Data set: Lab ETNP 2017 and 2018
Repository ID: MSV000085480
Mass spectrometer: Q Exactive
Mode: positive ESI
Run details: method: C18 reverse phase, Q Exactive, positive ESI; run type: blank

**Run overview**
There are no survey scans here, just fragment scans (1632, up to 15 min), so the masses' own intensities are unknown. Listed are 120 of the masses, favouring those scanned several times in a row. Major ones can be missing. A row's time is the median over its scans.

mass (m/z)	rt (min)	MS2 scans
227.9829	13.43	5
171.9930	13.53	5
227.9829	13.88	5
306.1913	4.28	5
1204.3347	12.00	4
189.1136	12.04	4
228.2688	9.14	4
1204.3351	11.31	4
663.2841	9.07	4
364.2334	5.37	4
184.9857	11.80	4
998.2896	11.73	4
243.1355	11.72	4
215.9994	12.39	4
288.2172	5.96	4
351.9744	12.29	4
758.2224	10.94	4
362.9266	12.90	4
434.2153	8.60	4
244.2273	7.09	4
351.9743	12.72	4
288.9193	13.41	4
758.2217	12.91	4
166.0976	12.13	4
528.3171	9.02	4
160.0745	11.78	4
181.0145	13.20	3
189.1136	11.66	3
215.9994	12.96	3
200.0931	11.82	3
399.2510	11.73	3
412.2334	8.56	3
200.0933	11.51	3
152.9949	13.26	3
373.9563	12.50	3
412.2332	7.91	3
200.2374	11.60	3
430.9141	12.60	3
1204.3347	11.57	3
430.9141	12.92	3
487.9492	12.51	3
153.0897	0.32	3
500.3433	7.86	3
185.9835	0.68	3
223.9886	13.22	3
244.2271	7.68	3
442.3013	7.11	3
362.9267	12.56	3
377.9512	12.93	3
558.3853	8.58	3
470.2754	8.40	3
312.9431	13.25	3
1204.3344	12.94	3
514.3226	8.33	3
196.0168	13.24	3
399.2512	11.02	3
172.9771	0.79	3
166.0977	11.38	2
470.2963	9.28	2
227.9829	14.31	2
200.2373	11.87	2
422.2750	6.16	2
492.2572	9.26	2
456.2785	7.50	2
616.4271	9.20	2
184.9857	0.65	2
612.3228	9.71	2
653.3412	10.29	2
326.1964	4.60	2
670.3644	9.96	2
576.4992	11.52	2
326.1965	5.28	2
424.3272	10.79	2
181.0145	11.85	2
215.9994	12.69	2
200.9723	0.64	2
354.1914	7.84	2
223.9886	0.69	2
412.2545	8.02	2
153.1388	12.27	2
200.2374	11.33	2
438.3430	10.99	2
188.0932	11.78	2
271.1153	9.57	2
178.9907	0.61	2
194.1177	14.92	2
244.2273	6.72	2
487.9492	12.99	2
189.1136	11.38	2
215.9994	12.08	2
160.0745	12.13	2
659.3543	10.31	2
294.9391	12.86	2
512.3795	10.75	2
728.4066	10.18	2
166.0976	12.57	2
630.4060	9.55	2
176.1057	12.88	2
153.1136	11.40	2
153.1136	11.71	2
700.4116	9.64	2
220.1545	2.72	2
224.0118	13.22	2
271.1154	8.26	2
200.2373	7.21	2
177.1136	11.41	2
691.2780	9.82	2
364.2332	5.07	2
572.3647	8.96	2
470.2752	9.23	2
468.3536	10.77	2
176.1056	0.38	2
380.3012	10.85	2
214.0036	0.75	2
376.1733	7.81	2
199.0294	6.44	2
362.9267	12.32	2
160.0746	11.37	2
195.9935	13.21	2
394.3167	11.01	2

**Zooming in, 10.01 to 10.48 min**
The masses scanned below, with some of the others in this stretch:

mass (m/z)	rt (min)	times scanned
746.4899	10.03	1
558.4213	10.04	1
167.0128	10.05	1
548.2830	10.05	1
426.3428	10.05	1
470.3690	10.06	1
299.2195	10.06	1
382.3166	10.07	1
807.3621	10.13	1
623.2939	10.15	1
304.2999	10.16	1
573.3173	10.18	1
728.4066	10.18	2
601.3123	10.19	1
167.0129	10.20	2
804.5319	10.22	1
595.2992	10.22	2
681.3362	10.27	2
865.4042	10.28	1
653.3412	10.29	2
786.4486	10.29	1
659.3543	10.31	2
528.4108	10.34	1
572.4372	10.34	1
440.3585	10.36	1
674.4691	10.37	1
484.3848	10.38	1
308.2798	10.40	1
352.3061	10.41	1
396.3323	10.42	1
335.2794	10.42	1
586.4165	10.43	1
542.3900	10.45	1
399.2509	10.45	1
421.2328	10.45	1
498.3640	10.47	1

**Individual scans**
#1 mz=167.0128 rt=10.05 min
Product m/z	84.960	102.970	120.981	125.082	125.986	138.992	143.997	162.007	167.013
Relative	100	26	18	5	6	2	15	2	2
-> Likely inorganic or metal-containing ion. (p = 0.80)

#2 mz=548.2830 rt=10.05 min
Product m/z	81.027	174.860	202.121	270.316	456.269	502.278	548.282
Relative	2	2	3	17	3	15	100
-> Tentative composition C27H43NNaO9+.

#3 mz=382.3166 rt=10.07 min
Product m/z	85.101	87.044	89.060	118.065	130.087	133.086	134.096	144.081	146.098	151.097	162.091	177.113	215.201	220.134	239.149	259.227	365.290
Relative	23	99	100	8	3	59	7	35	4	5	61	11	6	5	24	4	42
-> C19H44NO6+; most likely C19H40O6 as [M+NH4]+. No structure assigned. (p = 0.94). Class: Organooxygen compounds.
Assigned peaks:
  365.290 = C19H41O6+ (loss of NH3)
  239.149 = C10H23O6+ (loss of C9H21N)
  177.113 = C8H17O4+
  151.097 = C6H15O4+
  133.086 = C6H13O3+
  89.060 = C4H9O2+
  87.044 = C4H7O2+
  85.101 = C6H13+

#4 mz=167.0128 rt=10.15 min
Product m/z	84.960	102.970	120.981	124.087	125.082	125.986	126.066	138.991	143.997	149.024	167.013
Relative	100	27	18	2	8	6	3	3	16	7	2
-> Likely inorganic or metal-containing ion. (p = 0.80)

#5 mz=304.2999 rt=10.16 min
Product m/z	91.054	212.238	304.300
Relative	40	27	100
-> Composition C21H38N+; not identified further. (p = 1.00). Class: Benzene and substituted derivatives.
Assigned peaks:
  304.300 = precursor
  212.238 = C14H30N+ (loss of C7H8)
  91.054 = C7H7+

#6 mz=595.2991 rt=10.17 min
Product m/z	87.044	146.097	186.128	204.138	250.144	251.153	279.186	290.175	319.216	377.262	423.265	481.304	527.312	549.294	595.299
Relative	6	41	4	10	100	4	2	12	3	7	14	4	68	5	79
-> C31H44N2NaO8+; most likely C31H44N2O8 as [M+Na]+. No structure assigned. (p = 0.90). Class: Benzene and substituted derivatives. This ion alone may not settle the call.
Assigned peaks:
  595.299 = precursor
  549.294 = C30H42N2NaO6+ (loss of CH2O2)
  290.175 = C17H24NO3+
  250.144 = C14H20NO3+
  204.138 = C13H18NO+
  186.128 = C13H16N+
  146.097 = C10H12N+
  87.044 = C4H7O2+

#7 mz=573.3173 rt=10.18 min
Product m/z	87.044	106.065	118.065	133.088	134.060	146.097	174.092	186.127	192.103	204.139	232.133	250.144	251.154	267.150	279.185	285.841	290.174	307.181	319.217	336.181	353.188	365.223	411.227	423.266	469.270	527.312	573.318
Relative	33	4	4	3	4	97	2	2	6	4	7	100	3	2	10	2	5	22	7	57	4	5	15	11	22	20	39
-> Comes out with scan 6, and together they fit one molecule, C31H44N2O8, as [M+Na]+ there and [M+H]+ here. The ion is then C31H45N2O8+.
Assigned peaks:
  573.318 = precursor
  527.312 = C30H43N2O6+ (loss of CH2O2)
  469.270 = C27H37N2O5+ (loss of C4H8O3)
  423.266 = C26H35N2O3+ (loss of C5H10O5)
  411.227 = C24H31N2O4+ (loss of C7H14O4)
  365.223 = C23H29N2O2+
  336.181 = C18H26NO5+
  319.217 = C22H27N2+
  307.181 = C20H23N2O+
  290.174 = C17H24NO3+
  279.185 = C19H23N2+
  250.144 = C14H20NO3+
  232.133 = C14H18NO2+
  204.139 = C13H18NO+
  192.103 = C11H14NO2+
  146.097 = C10H12N+
  87.044 = C4H7O2+

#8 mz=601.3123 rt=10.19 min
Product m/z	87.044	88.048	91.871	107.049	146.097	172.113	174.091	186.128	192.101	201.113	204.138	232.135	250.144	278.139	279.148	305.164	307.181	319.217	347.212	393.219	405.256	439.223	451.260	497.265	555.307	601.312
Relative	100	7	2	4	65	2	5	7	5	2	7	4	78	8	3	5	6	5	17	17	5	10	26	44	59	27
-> C32H45N2O9+; most likely C32H44N2O9 as [M+H]+. No structure assigned. (p = 0.95).
Assigned peaks:
  601.312 = precursor
  555.307 = C31H43N2O7+ (loss of CH2O2)
  497.265 = C28H37N2O6+ (loss of C4H8O3)
  451.260 = C27H35N2O4+ (loss of C5H10O5)
  439.223 = C25H31N2O5+ (loss of C7H14O4)
  405.256 = C26H33N2O2+ (loss of C6H12O7)
  393.219 = C24H29N2O3+
  347.212 = C23H27N2O+
  319.217 = C22H27N2+
  307.181 = C20H23N2O+
  305.164 = C20H21N2O+
  278.139 = C15H20NO4+
  250.144 = C14H20NO3+
  204.138 = C13H18NO+
  192.101 = C11H14NO2+
  186.128 = C13H16N+
  174.091 = C11H12NO+
  146.097 = C10H12N+
  107.049 = C7H7O+
  87.044 = C4H7O2+

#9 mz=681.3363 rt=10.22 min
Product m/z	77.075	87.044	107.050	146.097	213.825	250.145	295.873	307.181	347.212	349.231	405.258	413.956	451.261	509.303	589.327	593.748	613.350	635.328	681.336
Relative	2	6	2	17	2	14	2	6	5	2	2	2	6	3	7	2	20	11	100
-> C35H50N2NaO10+; most likely C35H50N2O10 as [M+Na]+. No structure assigned. This ion alone may not settle the call. (p = 0.71).
Assigned peaks:
  681.336 = precursor
  635.328 = C34H48N2NaO8+ (loss of CH2O2)
  347.212 = C23H27N2O+
  307.181 = C20H23N2O+
  250.145 = C14H20NO3+
  146.097 = C10H12N+
  107.050 = C7H7O+
  87.044 = C4H7O2+

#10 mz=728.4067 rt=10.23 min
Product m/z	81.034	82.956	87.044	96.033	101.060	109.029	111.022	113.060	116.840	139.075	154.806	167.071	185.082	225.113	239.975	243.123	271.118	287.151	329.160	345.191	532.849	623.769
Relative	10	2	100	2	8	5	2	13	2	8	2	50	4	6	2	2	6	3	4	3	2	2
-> Tentative formulas, best first: C33H62NO16+, score 0.49. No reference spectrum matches.

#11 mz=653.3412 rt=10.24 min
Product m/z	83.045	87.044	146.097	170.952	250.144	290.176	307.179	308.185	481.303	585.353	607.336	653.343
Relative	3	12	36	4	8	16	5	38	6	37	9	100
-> Losses from the precursor: CH2O2 to 607.336. Tentative formulas, best first: C34H50N2NaO9+, score 0.53. Top candidate: [M+Na]+ of C34H50N2O9. Assuming C34H50N2NaO9+: fragment formulas: 607.336 C33H48N2NaO7+, 481.303 C27H42N2NaO4+, 308.185 C17H26NO4+, 290.176 C17H24NO3+, 250.144 C14H20NO3+, 146.097 C10H12N+, 87.044 C4H7O2+. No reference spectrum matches.

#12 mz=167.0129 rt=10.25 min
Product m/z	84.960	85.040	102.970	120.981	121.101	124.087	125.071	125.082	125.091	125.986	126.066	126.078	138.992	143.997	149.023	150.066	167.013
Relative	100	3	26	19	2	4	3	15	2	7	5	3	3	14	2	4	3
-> Likely inorganic or metal-containing ion. (p = 0.80)

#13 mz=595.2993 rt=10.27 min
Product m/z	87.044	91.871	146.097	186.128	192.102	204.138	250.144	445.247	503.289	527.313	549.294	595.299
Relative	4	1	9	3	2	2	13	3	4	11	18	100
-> Tentative composition C31H44N2NaO8+. This ion alone may not settle the call. (p = 0.73).
Assigned peaks:
  595.299 = precursor
  549.294 = C30H42N2NaO6+ (loss of CH2O2)
  527.313 = C30H43N2O6+ (loss of CHNaO2)
  250.144 = C14H20NO3+
  204.138 = C13H18NO+
  192.102 = C11H14NO2+
  186.128 = C13H16N+
  146.097 = C10H12N+
  87.044 = C4H7O2+

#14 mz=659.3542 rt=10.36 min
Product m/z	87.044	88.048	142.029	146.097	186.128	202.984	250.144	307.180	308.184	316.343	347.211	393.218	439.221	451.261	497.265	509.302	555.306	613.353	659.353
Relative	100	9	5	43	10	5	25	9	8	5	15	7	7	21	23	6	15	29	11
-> Elutes with scan 9, and together they fit one molecule, C35H50N2O10, as [M+Na]+ there and [M+H]+ here. The ion is then C35H51N2O10+.
Assigned peaks:
  659.353 = precursor
  555.306 = C31H43N2O7+ (loss of C4H8O3)
  509.302 = C30H41N2O5+ (loss of C5H10O5)
  497.265 = C28H37N2O6+ (loss of C7H14O4)
  451.261 = C27H35N2O4+
  393.218 = C24H29N2O3+
  347.211 = C23H27N2O+
  307.180 = C20H23N2O+
  250.144 = C14H20NO3+
  186.128 = C13H16N+
  146.097 = C10H12N+
  87.044 = C4H7O2+

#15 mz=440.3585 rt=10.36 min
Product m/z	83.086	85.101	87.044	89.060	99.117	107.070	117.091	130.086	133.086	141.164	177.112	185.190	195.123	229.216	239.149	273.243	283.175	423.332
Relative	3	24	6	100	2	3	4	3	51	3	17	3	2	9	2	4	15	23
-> C22H50NO7+; most likely C22H46O7 as [M+NH4]+. No structure assigned. (p = 1.00). Class: Organooxygen compounds.
Assigned peaks:
  423.332 = C22H47O7+ (loss of NH3)
  283.175 = C12H27O7+ (loss of C10H23N)
  229.216 = C14H29O2+
  177.112 = C8H17O4+
  133.086 = C6H13O3+
  89.060 = C4H9O2+
  87.044 = C4H7O2+
  85.101 = C6H13+
Structure candidates for C22H46O7 [M+NH4]+, most likely first:
  0.45 CCCCCCCCCCOCCOCCOCCOCCOCCOCCO
  0.06 CC(C)CCCCCCCOCCOCCOCCOCCOCCOCCO
  0.49 none of these

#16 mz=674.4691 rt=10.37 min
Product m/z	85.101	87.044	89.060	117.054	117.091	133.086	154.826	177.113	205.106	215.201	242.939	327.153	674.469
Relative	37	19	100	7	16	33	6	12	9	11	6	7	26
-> C32H68NO13+; most likely C32H64O13 as [M+NH4]+. No structure assigned. (p = 0.91).
Assigned peaks:
  674.469 = precursor
  215.201 = C13H27O2+
  205.106 = C9H17O5+
  177.113 = C8H17O4+
  133.086 = C6H13O3+
  117.091 = C6H13O2+
  117.054 = C5H9O3+
  89.060 = C4H9O2+
  87.044 = C4H7O2+
  85.101 = C6H13+
Structure candidates for C32H64O13 [M+NH4]+, most likely first:
  0.07 CCCCCCCCOCCOCCOCCOCCOCCOCCOCCOCCOCCOCCOCCOC(C)=O
  0.04 CCCCCCOCCOCCOCCOCCOCCOCCOCCOCCOCCOCCOCC(=O)OC(C)(C)C
  0.04 CCCCCCCCOCCOCCOCCOCCOCCOCCOCCOCCOCCOCCOCCC(=O)OC
  0.03 CCCCCCCCCC(=O)OCCOCCOCCOCCOCCOCCOCCOCCOCCOCCOCCO
  0.03 CCCCCCCCCCOCCOCCOCCOCCOCCOCCOCCOCCOCCOCCOCC(=O)O
  0.79 none of these

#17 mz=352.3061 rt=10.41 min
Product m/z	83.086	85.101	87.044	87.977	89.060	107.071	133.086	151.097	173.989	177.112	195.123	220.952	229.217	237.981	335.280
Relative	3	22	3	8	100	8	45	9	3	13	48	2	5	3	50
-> C18H42NO5+; most likely C18H38O5 as [M+NH4]+. No structure assigned. (p = 0.99). Class: Organooxygen compounds.
Assigned peaks:
  335.280 = C18H39O5+ (loss of NH3)
  195.123 = C8H19O5+ (loss of C10H23N)
  151.097 = C6H15O4+
  107.071 = C4H11O3+
  85.101 = C6H13+
Structure candidates for C18H38O5 [M+NH4]+, most likely first:
  0.37 2-[2-[2-(2-decoxyethoxy)ethoxy]ethoxy]ethanol, CCCCCCCCCCOCCOCCOCCOCCO
  0.05 2-[2-[2-[2-(8-methylnonoxy)ethoxy]ethoxy]ethoxy]ethanol, CC(C)CCCCCCCOCCOCCOCCOCCO
  0.58 none of these

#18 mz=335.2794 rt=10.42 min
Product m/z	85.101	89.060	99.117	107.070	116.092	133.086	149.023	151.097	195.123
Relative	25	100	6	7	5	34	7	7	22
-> Elutes with scan 17, and together they fit one molecule, C18H38O5, as [M+NH4]+ there and [M+H]+ here. The ion is then C18H39O5+.
Assigned peaks:
  195.123 = C8H19O5+ (loss of C10H20)
  151.097 = C6H15O4+ (loss of C12H24O)
  107.070 = C4H11O3+
  99.117 = C7H15+
  85.101 = C6H13+

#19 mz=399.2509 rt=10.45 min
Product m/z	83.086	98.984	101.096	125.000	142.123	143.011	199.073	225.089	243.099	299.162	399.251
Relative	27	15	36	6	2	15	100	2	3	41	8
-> Tri(butoxyethyl)phosphate, C18H39O7P, [M+H]+, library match (level 2). SMILES CCCCOCCOP(=O)(OCCOCCCC)OCCOCCCC. (Organic phosphoric acids and derivatives).
Assigned peaks:
  399.251 = precursor
  299.162 = C12H28O6P+ (piece *OP(=O)(OCCOCCCC)OCCOCCCC)
  243.099 = C8H20O6P+ (loss of C10H20O)
  225.089 = C8H18O5P+ (loss of C10H22O2)
  199.073 = C6H16O5P+
  143.011 = C2H8O5P+
  125.000 = C2H6O4P+
  101.096 = C6H13O+ (piece *CCOCCCC)
  98.984 = H4O4P+
  83.086 = C6H11+

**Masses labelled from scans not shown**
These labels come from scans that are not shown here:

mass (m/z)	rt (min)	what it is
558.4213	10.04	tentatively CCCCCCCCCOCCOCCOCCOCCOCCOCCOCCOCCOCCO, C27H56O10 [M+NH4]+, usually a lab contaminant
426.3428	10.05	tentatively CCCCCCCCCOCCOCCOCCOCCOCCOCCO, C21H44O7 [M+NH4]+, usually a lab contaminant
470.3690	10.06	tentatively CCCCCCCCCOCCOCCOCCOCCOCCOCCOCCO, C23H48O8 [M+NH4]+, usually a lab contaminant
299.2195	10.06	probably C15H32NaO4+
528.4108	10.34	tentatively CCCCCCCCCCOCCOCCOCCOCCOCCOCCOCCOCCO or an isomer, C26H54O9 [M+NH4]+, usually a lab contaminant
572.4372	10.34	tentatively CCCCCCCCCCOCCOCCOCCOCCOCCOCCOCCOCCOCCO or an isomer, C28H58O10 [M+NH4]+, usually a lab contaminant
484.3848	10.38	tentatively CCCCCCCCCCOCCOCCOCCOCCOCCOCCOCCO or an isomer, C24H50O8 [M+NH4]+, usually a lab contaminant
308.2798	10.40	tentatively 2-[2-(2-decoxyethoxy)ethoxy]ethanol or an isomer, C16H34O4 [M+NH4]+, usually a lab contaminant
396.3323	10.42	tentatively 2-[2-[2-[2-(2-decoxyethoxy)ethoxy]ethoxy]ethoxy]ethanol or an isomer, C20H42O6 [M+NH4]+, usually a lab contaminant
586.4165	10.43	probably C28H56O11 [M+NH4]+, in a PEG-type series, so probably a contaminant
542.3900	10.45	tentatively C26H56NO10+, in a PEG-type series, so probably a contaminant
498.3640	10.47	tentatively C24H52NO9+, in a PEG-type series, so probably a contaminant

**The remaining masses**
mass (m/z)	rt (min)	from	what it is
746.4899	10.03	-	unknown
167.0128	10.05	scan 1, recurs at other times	probably an inorganic or metal-containing ion (perhaps background, or a peak's tail)
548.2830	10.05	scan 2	tentatively C27H43NNaO9+
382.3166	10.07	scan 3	probably C19H40O6 [M+NH4]+
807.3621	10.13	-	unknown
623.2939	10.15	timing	probably [M+Na]+ of the molecule that gives 601.3123 (C32H44N2O9)
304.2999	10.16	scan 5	C21H38N+
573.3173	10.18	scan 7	probably C31H44N2O8 [M+H]+
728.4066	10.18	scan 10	unknown
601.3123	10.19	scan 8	probably C32H44N2O9 [M+H]+
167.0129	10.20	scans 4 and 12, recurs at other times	probably an inorganic or metal-containing ion (perhaps background, or a peak's tail)
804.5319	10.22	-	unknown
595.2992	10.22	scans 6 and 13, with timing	probably [M+Na]+ of the molecule that gives 573.3173 (C31H44N2O8)
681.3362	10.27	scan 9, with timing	probably [M+Na]+ of the molecule that gives 659.3543 (C35H50N2O10)
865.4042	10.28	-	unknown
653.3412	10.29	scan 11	unknown
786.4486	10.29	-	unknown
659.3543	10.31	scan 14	probably C35H50N2O10 [M+H]+
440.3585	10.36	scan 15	probably C22H46O7 [M+NH4]+, in a PEG-type series, so probably a contaminant
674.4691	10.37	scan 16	probably C32H64O13 [M+NH4]+
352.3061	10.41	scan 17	probably C18H38O5 [M+NH4]+, in a PEG-type series, so probably a contaminant
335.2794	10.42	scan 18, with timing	probably [M+H]+ of the molecule that gives 352.3061 (C18H38O5), in a PEG-type series, so probably a contaminant
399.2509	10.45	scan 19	putatively Tri(butoxyethyl)phosphate, C18H39O7P [M+H]+, usually a lab contaminant
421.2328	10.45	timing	probably [M+Na]+ of the molecule that gives 399.2509 (putatively Tri(butoxyethyl)phosphate), usually a lab contaminant

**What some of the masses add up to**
- At 10.18 min, 2 masses probably come from one molecule, C31H44N2O8: 573.3173 [M+H]+ and 595.2992 [M+Na]+.
- At 10.19 min, 2 masses probably come from one molecule, C32H44N2O9: 601.3123 [M+H]+ and 623.2939 [M+Na]+.
- At 10.31 min, 2 masses probably come from one molecule, C35H50N2O10: 659.3543 [M+H]+ and 681.3362 [M+Na]+.
- At 10.41 min, 2 masses probably come from one molecule, C18H38O5, in a PEG-type series, so probably a contaminant: 352.3061 [M+NH4]+ and 335.2794 [M+H]+.
- At 10.45 min, 2 masses probably come from one molecule, putatively Tri(butoxyethyl)phosphate (C18H39O7P), usually a lab contaminant: 399.2509 [M+H]+ and 421.2328 [M+Na]+.